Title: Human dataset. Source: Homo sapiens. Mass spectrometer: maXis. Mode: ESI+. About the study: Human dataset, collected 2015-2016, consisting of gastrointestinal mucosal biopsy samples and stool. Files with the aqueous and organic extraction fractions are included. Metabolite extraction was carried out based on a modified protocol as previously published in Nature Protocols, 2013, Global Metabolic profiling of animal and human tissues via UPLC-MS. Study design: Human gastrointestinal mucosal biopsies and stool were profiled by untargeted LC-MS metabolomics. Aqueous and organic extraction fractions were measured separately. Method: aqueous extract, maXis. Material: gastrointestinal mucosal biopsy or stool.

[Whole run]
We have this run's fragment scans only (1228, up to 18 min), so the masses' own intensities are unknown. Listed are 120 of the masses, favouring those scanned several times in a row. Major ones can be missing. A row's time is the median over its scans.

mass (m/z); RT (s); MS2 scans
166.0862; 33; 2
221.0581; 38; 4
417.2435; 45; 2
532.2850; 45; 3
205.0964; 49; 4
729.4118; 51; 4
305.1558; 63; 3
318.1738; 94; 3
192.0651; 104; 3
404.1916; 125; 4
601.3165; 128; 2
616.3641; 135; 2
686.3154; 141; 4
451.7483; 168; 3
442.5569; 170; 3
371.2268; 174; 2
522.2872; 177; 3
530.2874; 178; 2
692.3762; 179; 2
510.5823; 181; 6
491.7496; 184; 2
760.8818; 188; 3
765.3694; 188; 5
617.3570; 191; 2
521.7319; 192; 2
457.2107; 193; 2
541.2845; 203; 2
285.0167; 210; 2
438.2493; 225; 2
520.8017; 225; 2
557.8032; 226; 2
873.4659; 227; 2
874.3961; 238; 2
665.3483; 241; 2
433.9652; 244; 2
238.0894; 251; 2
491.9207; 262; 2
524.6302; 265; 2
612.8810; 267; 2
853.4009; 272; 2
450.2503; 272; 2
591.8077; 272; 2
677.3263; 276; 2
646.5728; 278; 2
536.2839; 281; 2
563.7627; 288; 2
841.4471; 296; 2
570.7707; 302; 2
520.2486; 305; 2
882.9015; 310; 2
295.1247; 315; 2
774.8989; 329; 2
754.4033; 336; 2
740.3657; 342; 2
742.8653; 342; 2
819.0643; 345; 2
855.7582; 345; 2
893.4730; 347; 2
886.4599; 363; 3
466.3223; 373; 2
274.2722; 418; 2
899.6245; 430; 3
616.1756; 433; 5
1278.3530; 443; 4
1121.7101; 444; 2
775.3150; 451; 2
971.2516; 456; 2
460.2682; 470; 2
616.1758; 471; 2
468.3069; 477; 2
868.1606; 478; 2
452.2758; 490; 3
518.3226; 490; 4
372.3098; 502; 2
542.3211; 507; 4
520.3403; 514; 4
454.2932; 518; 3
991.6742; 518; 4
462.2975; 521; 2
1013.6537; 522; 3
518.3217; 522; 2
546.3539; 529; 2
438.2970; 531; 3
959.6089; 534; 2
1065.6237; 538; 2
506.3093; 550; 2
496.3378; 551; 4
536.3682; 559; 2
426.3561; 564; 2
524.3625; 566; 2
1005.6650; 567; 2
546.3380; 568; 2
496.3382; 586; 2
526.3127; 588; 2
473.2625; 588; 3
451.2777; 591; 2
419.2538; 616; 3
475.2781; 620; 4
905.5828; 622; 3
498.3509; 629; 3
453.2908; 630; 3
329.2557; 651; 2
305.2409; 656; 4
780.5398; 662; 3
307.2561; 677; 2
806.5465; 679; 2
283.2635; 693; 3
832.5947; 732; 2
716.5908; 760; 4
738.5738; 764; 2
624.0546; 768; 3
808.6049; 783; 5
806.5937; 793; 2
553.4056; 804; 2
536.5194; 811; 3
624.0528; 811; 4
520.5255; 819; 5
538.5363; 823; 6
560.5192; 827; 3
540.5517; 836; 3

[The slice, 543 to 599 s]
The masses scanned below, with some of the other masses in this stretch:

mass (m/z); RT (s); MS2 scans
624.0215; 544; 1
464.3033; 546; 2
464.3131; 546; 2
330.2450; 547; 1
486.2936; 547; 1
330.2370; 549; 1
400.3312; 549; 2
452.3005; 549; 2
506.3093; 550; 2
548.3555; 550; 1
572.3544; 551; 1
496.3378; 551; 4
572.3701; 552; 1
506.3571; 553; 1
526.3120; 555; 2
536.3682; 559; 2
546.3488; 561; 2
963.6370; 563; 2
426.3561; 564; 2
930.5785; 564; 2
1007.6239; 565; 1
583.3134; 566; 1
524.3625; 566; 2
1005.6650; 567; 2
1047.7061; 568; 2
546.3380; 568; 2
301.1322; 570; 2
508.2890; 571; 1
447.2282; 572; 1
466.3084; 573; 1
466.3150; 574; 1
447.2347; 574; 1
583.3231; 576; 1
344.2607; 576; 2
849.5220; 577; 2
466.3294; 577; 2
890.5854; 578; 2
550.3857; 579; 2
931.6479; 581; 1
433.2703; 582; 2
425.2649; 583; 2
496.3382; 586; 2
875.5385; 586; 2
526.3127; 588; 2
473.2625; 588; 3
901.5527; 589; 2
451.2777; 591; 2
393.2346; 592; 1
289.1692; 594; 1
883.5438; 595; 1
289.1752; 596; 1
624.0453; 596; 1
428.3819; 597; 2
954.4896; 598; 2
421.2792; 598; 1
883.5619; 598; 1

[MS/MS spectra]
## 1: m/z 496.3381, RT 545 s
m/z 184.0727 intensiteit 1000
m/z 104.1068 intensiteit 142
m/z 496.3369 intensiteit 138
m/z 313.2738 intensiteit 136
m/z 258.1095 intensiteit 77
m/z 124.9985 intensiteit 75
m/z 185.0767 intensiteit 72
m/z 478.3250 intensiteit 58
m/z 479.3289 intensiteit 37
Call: [M+H]+ of LPC 16:0, C24H50NO7P (rule-based lipid annotation). Branching and the place of the chain on the backbone are not determined.
Peak assignments:
104.1068 C5H14NO+
124.9985 C2H6O4P+
184.0727 C5H15NO4P+
258.1095 C8H21NO6P+
313.2738 C19H37O3+
478.3250 C24H49NO6P+ (H2O lost)
496.3369 C24H51NO7P+ precursor

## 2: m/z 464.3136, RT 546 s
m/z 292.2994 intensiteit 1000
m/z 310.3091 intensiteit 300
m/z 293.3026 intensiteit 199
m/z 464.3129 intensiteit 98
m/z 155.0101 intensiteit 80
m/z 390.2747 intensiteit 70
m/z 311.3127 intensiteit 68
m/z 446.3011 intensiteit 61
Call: C23H46NO6P, seen as [M+H]+: LPE O-18:2. Belongs to ether lysophosphatidylethanolamine.
Peak assignments:
155.0101 C3H8O5P+
292.2994 C20H38N+
310.3091 C20H40NO+
390.2747 C20H41NO4P+ (C3H6O2 lost)
446.3011 C23H45NO5P+ (H2O lost)
464.3129 C23H47NO6P+ precursor

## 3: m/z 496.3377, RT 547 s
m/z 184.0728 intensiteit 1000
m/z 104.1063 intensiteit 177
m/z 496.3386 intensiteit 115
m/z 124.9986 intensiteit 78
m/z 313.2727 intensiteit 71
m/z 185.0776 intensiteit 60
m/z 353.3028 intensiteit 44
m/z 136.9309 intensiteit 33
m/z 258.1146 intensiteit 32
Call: [M+H]+ of LPC 16:0, C24H50NO7P (rule-based lipid annotation). Branching and the place of the chain on the backbone are not determined.
Peak assignments:
104.1063 C5H14NO+
124.9986 C2H6O4P+
184.0728 C5H15NO4P+
313.2727 C19H37O3+
353.3028 C22H41O3+
496.3386 C24H51NO7P+ precursor

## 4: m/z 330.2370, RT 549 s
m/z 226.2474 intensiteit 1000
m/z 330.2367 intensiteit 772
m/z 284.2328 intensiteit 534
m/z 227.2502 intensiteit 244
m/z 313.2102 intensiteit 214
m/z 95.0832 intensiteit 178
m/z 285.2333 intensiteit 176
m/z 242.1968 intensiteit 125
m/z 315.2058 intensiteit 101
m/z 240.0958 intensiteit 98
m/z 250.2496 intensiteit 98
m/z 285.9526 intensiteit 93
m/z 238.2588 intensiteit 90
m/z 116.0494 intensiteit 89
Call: Losses from the precursor: NH3 to 313.2102, CH2O2 to 284.2328. Low-mass fragments fit 116.0494 C8H6N+. Formula: undetermined. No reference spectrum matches.

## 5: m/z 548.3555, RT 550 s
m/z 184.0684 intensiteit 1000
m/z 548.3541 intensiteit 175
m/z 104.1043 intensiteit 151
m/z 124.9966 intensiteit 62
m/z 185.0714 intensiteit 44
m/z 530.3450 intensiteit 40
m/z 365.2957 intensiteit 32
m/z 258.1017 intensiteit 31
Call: Best ion formula, uncertain: C26H54NNaO7P+. What was isolated is the M+2 isotope of that ion.

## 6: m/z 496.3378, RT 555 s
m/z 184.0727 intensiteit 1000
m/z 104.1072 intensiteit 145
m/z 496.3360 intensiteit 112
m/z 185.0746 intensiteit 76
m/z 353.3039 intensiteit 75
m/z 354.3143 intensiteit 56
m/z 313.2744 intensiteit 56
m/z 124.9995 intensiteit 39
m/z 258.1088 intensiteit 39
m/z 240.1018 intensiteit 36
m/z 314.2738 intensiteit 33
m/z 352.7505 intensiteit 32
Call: lysophosphatidylcholine; LPC 16:0; C24H50NO7P; [M+H]+.
Peak assignments:
104.1072 C5H14NO+
184.0727 C5H15NO4P+
313.2744 C19H37O3+
353.3039 C22H41O3+
496.3360 C24H51NO7P+ precursor

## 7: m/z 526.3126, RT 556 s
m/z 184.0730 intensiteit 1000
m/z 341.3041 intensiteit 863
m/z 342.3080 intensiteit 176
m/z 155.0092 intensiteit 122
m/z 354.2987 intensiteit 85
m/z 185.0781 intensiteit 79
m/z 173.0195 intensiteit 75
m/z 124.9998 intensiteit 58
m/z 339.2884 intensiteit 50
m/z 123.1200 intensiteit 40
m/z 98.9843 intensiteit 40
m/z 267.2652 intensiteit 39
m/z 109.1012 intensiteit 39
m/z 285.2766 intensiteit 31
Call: [M+H]+ of LPS 18:0, C24H48NO9P. (p = 0.93).
Peak assignments:
124.9998 C2H6O4P+
155.0092 C3H8O5P+
173.0195 C3H10O6P+
184.0730 C5H15NO4P+
339.2884 C21H39O3+
341.3041 C21H41O3+
354.2987 C21H40NO3+

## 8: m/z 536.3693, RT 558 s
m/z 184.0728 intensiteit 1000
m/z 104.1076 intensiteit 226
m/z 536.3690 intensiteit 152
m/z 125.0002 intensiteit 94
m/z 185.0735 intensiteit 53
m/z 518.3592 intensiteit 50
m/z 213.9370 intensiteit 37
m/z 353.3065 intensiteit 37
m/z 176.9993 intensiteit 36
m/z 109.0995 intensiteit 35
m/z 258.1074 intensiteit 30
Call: [M+H]+ of LPC 19:1, C27H54NO7P (rule-based lipid annotation). The chain is known only by its carbons and double bonds.
Peak assignments:
104.1076 C5H14NO+
125.0002 C2H6O4P+
184.0728 C5H15NO4P+
518.3592 C27H53NO6P+ (H2O lost)
536.3690 C27H55NO7P+ precursor

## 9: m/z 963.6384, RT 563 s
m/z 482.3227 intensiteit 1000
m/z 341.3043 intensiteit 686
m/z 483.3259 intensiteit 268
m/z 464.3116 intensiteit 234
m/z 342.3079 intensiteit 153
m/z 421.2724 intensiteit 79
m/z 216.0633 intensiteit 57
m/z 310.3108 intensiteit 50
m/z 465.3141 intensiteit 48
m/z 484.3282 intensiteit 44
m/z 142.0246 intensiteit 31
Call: Ion formula C46H97N2O14P2+; adduct and structure open. (p = 0.95). Class: Glycerophospholipids.
Peak assignments:
216.0633 C5H15NO6P+
310.3108 C20H40NO+
341.3043 C21H41O3+
464.3116 C23H47NO6P+

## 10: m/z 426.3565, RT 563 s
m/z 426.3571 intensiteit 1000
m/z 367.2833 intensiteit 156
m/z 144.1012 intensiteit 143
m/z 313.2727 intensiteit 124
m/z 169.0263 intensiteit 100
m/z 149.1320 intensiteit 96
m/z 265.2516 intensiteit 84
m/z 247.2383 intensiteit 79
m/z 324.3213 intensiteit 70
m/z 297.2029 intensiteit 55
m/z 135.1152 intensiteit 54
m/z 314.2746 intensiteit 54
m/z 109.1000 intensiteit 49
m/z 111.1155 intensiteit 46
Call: Ion formula C25H48NO4+; adduct and structure open. (p = 0.97). Class: Fatty Acyls.
Peak assignments:
109.1000 C8H13+
111.1155 C8H15+
144.1012 C7H14NO2+
149.1320 C11H17+
265.2516 C18H33O+
313.2727 C19H37O3+
367.2833 C22H39O4+ (C3H9N lost)
426.3571 C25H48NO4+ precursor

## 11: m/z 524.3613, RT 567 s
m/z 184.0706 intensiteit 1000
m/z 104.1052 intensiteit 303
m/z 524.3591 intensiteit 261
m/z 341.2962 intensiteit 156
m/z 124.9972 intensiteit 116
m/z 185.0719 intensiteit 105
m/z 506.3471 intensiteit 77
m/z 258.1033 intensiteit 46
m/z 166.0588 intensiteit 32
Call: Ion formula C26H53NO7P+; adduct and structure open. What was isolated is the M+2 isotope of that ion.

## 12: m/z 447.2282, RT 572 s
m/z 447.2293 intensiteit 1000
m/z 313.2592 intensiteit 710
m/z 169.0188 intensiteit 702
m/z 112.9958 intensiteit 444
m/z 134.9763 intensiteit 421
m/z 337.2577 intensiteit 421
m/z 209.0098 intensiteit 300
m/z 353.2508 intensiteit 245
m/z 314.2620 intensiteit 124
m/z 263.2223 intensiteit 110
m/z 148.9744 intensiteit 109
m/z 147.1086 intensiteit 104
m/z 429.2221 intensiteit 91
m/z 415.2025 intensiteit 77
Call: Losses from the precursor: CH4O to 415.2025. Formula: undetermined. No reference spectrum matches.

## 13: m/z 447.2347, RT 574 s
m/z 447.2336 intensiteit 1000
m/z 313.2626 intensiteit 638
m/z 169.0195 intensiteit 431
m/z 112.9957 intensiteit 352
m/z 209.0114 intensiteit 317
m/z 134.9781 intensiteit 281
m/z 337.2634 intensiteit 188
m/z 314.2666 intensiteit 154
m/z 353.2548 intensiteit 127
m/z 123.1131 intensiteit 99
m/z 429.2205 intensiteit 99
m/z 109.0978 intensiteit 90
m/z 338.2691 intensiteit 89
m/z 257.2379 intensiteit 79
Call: Formula: undetermined. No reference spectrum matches.

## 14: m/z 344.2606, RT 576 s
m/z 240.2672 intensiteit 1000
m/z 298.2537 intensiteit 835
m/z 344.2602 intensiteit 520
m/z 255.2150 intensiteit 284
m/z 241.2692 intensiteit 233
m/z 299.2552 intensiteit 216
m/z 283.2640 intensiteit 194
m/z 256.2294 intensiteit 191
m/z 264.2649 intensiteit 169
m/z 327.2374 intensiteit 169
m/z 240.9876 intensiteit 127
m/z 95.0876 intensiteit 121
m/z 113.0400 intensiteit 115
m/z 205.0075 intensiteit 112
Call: Best ion formula, uncertain: C19H38NO2S+. A better scan would help confirm this. (p = 0.78).
Peak assignments:
240.2672 C16H34N+
255.2150 C16H31S+ (C3H7NO2 lost)
283.2640 C18H35O2+ (CH3NS lost)
298.2537 C18H36NS+ (CH2O2 lost)
344.2602 C19H38NO2S+ precursor

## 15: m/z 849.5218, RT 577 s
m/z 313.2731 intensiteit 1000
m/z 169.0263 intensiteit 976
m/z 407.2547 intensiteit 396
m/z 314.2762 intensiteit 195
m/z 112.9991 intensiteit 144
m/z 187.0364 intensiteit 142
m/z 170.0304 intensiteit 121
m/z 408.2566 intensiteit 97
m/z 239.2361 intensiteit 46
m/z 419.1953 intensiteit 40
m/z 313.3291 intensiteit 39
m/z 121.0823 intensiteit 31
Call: Best ion formula, uncertain: C40H83O14P2+. (p = 0.67).
Peak assignments:
112.9991 CH6O4P+
169.0263 C4H10O5P+
187.0364 C4H12O6P+
239.2361 C16H31O+
313.2731 C19H37O3+

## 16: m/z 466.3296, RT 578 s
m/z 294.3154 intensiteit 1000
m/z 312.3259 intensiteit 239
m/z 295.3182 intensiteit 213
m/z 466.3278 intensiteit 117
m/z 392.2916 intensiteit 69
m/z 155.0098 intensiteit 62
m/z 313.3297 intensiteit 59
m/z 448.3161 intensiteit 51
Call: Ion formula C23H49NO6P+; adduct and structure open. (p = 1.00). Class: Glycerophospholipids.
Peak assignments:
155.0098 C3H8O5P+
294.3154 C20H40N+
312.3259 C20H42NO+
392.2916 C20H43NO4P+ (C3H6O2 lost)
448.3161 C23H47NO5P+ (H2O lost)
466.3278 C23H49NO6P+ precursor

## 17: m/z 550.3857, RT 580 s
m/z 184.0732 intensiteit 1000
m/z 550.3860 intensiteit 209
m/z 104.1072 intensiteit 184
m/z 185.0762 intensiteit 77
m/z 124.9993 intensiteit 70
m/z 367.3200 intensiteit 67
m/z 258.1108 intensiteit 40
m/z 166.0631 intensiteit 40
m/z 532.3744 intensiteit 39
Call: LPC 20:1, C28H56NO7P, [M+H]+; lysophosphatidylcholine by its class-specific fragments.
Peak assignments:
104.1072 C5H14NO+
124.9993 C2H6O4P+
184.0732 C5H15NO4P+
367.3200 C23H43O3+
550.3860 C28H57NO7P+ precursor

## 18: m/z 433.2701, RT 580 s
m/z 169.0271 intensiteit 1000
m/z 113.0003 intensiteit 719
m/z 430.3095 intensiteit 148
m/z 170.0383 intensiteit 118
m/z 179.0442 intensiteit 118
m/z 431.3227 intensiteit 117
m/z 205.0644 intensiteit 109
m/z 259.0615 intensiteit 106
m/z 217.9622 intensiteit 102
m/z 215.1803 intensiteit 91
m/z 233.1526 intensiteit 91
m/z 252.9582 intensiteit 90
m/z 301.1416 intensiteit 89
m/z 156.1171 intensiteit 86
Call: Best ion formula, uncertain: C22H42O6P+. A better scan would help confirm this.

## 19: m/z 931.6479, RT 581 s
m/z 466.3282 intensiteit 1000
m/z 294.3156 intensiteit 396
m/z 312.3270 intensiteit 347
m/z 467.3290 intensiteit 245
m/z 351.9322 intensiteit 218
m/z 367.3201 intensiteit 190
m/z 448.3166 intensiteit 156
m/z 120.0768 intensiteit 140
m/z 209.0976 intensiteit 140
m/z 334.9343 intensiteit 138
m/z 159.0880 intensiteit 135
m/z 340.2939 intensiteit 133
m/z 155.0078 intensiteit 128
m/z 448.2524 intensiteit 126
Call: Best ion formula, uncertain: C46H97N2O12P2+. Another ion of the same compound would help confirm this. (p = 0.70).
Peak assignments:
155.0078 C5H3N2O4+
294.3156 C20H40N+
312.3270 C20H42NO+
367.3201 C23H43O3+
448.3166 C23H47NO5P+

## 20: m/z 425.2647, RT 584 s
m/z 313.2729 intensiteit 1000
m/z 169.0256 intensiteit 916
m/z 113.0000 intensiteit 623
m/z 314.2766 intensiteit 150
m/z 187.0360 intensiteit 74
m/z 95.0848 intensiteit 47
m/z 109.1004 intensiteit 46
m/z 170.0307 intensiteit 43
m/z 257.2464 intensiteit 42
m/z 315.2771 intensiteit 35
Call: [M+H]+ of C20H41O7P; a weak lead is CCCCCCCCCCCCCCCC(=O)OCC(O)COP(=O)(O)OC or something close to it. (p = 0.62). Class: Glycerophospholipids.
Peak assignments:
95.0848 C7H11+
109.1004 C8H13+
113.0000 CH6O4P+
169.0256 C4H10O5P+
187.0360 C4H12O6P+
257.2464 C16H33O2+
313.2729 C19H37O3+

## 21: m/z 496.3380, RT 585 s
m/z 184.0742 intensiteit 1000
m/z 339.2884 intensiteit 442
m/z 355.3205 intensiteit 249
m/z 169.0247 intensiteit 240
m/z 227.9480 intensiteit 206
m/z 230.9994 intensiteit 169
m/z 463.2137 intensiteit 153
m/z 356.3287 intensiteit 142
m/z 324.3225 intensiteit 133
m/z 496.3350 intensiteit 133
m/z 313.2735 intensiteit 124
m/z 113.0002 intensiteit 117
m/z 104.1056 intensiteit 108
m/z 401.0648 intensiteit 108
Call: Best ion formula, uncertain: C24H51NO7P+. (p = 0.84).
Peak assignments:
113.0002 CH6O4P+
169.0247 C4H10O5P+
313.2735 C19H37O3+
339.2884 C21H39O3+
355.3205 C22H43O3+
496.3350 C24H51NO7P+ precursor

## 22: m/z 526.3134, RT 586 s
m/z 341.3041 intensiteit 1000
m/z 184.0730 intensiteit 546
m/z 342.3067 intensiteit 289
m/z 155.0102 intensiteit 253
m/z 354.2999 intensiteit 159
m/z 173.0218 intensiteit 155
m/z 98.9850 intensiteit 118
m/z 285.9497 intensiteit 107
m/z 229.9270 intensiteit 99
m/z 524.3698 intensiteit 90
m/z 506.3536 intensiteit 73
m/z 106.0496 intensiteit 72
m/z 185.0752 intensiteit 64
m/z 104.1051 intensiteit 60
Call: [M+H]+ of LPS 18:0, C24H48NO9P. (p = 0.91).
Peak assignments:
98.9850 H4O4P+
106.0496 C3H8NO3+
155.0102 C3H8O5P+
184.0730 C5H15NO4P+
341.3041 C21H41O3+
354.2999 C21H40NO3+

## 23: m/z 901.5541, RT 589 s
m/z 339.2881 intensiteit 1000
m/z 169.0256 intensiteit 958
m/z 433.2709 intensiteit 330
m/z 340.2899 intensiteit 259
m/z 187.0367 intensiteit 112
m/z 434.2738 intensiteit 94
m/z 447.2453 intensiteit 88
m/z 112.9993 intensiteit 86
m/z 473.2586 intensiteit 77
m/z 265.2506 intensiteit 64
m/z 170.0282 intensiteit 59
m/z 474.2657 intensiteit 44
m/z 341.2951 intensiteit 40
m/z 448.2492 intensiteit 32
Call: Ion formula C44H87O14P2+; adduct and structure open. Another ion of the same compound would help confirm this. (p = 0.91).
Peak assignments:
112.9993 CH6O4P+
169.0256 C4H10O5P+
187.0367 C4H12O6P+
265.2506 C18H33O+
339.2881 C21H39O3+

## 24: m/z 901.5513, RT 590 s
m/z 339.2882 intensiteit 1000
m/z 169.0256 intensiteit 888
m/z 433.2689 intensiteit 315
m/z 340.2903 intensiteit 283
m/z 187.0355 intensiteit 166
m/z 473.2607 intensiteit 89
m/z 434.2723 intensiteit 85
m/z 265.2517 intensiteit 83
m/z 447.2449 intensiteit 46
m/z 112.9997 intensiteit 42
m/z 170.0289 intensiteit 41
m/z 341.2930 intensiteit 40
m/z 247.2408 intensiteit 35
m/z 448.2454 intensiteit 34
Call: Best ion formula, uncertain: C44H87O14P2+. Another ion of the same compound would help confirm this. (p = 0.63).
Peak assignments:
112.9997 CH6O4P+
169.0256 C4H10O5P+
187.0355 C4H12O6P+
265.2517 C18H33O+
339.2882 C21H39O3+
433.2689 C22H42O6P+

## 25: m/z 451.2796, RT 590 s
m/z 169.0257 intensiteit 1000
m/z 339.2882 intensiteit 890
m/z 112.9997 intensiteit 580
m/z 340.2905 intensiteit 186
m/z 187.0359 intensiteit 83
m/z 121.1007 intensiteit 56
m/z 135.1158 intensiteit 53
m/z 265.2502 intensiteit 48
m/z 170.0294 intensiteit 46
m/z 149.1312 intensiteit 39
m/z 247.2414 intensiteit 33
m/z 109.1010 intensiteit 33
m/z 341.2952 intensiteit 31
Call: [M+H]+ of C22H43O7P; a weak lead is CCCCCCCCC=CCCCCCCCC(=O)OCC(O)COP(=O)(O)OC or something close to it. (p = 0.53). Class: Glycerophospholipids.
Peak assignments:
112.9997 CH6O4P+
121.1007 C9H13+
135.1158 C10H15+
169.0257 C4H10O5P+
187.0359 C4H12O6P+
265.2502 C18H33O+
339.2882 C21H39O3+

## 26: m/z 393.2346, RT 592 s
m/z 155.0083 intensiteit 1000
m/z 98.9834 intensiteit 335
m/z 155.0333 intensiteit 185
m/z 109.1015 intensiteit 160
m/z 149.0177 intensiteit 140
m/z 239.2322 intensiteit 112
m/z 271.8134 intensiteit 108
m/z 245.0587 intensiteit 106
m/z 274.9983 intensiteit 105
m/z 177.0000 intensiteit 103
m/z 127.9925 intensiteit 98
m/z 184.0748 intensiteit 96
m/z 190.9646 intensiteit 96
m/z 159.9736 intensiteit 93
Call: Low-mass fragments fit 109.1015 C8H13+. Formula: undetermined. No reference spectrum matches.

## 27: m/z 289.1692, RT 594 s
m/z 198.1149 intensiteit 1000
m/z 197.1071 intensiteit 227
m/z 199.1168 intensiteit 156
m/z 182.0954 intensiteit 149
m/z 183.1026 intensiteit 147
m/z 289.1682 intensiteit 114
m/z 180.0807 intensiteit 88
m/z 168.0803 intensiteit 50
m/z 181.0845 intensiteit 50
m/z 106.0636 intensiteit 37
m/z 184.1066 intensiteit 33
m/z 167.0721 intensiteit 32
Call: Tentatively DTPD, Cc1ccccc1Nc1ccc(Nc2ccccc2C)cc1 (C20H20N2, [M+H]+). (p = 0.66). Class: Benzene and substituted derivatives.
Peak assignments:
168.0803 C12H10N+
180.0807 C13H10N+
182.0954 C13H12N+
183.1026 C13H13N+•
197.1071 C13H13N2+ (C7H8 lost)
198.1149 C13H14N2+•
289.1682 C20H21N2+ precursor
Structure candidates for C20H20N2 [M+H]+, most likely first:
DTPD, Cc1ccccc1Nc1ccc(Nc2ccccc2C)cc1, p=66%
1-N,4-N-bis(4-methylphenyl)benzene-1,4-diamine, Cc1ccc(Nc2ccc(Nc3ccc(C)cc3)cc2)cc1, p=8%
1-N,4-N-bis(3-methylphenyl)benzene-1,4-diamine, Cc1cccc(Nc2ccc(Nc3cccc(C)c3)cc2)c1, p=3%
none of these, p=23%

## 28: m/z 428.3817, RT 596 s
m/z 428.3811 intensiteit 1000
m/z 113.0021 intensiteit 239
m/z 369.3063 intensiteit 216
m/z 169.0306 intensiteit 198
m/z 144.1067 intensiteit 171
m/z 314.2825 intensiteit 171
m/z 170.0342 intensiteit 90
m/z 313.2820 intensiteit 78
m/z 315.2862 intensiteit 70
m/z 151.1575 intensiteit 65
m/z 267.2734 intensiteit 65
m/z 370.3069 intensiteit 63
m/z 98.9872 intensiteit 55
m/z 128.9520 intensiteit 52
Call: Losses from the precursor: C3H9N to 369.3063. Formula: undetermined. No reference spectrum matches.

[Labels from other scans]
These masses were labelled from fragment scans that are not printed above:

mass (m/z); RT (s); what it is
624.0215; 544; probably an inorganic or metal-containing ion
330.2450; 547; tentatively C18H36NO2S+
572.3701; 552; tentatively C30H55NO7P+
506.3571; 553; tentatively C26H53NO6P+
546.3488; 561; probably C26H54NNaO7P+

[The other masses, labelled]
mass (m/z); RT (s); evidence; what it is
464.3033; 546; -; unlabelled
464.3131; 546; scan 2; putatively LPE O-18:2, C23H46NO6P [M+H]+
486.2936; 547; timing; probably [M+Na]+ of the molecule that gives 464.3131 (putatively LPE O-18:2)
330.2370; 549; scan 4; unlabelled
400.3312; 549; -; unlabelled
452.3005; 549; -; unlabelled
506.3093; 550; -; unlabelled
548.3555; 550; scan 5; perhaps an isotope peak of C26H54NNaO7P+
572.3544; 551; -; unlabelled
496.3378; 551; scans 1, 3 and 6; LPC 16:0, C24H50NO7P [M+H]+
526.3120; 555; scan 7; LPS 18:0, C24H48NO9P [M+H]+
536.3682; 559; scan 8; LPC 19:1, C27H54NO7P [M+H]+
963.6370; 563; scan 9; C46H97N2O14P2+
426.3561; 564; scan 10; C25H48NO4+
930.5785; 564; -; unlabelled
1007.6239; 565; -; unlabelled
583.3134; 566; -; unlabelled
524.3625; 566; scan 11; perhaps an isotope peak of C26H53NO7P+
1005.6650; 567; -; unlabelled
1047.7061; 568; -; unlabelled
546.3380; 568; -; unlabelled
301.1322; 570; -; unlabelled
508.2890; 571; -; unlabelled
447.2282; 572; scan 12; unlabelled
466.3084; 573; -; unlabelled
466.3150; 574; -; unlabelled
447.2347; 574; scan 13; unlabelled
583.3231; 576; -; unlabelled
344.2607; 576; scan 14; tentatively C19H38NO2S+
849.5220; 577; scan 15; tentatively C40H83O14P2+
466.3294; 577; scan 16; C23H49NO6P+
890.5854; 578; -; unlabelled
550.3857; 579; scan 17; LPC 20:1, C28H56NO7P [M+H]+
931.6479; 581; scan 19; tentatively C46H97N2O12P2+
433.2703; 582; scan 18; tentatively C22H42O6P+
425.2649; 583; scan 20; tentatively CCCCCCCCCCCCCCCC(=O)OCC(O)COP(=O)(O)OC or an isomer, C20H41O7P [M+H]+
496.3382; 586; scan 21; tentatively C24H51NO7P+
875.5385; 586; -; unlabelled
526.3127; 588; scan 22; LPS 18:0, C24H48NO9P [M+H]+
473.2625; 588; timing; probably [M+Na]+ of the molecule that gives 451.2777 (tentatively CCCCCCCCC=CCCCCCCCC(=O)OCC(O)COP(=O)(O)OC or an isomer)
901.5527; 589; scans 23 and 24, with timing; probably [2M+H]+ of the molecule that gives 451.2777 (tentatively CCCCCCCCC=CCCCCCCCC(=O)OCC(O)COP(=O)(O)OC or an isomer)
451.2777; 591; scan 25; tentatively CCCCCCCCC=CCCCCCCCC(=O)OCC(O)COP(=O)(O)OC or an isomer, C22H43O7P [M+H]+
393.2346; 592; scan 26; unlabelled
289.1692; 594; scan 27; tentatively DTPD, C20H20N2 [M+H]+, usually a lab contaminant
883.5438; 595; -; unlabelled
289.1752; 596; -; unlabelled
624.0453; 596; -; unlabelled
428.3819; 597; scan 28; unlabelled
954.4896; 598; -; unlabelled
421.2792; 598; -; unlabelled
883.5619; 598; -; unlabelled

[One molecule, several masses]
- At 546 s, 2 masses probably come from one molecule, putatively LPE O-18:2 (C23H46NO6P): 464.3131 [M+H]+ and 486.2936 [M+Na]+.
- At 591 s, 3 masses probably come from one molecule, tentatively CCCCCCCCC=CCCCCCCCC(=O)OCC(O)COP(=O)(O)OC or an isomer (C22H43O7P): 451.2777 [M+H]+, 473.2625 [M+Na]+ and 901.5527 [2M+H]+.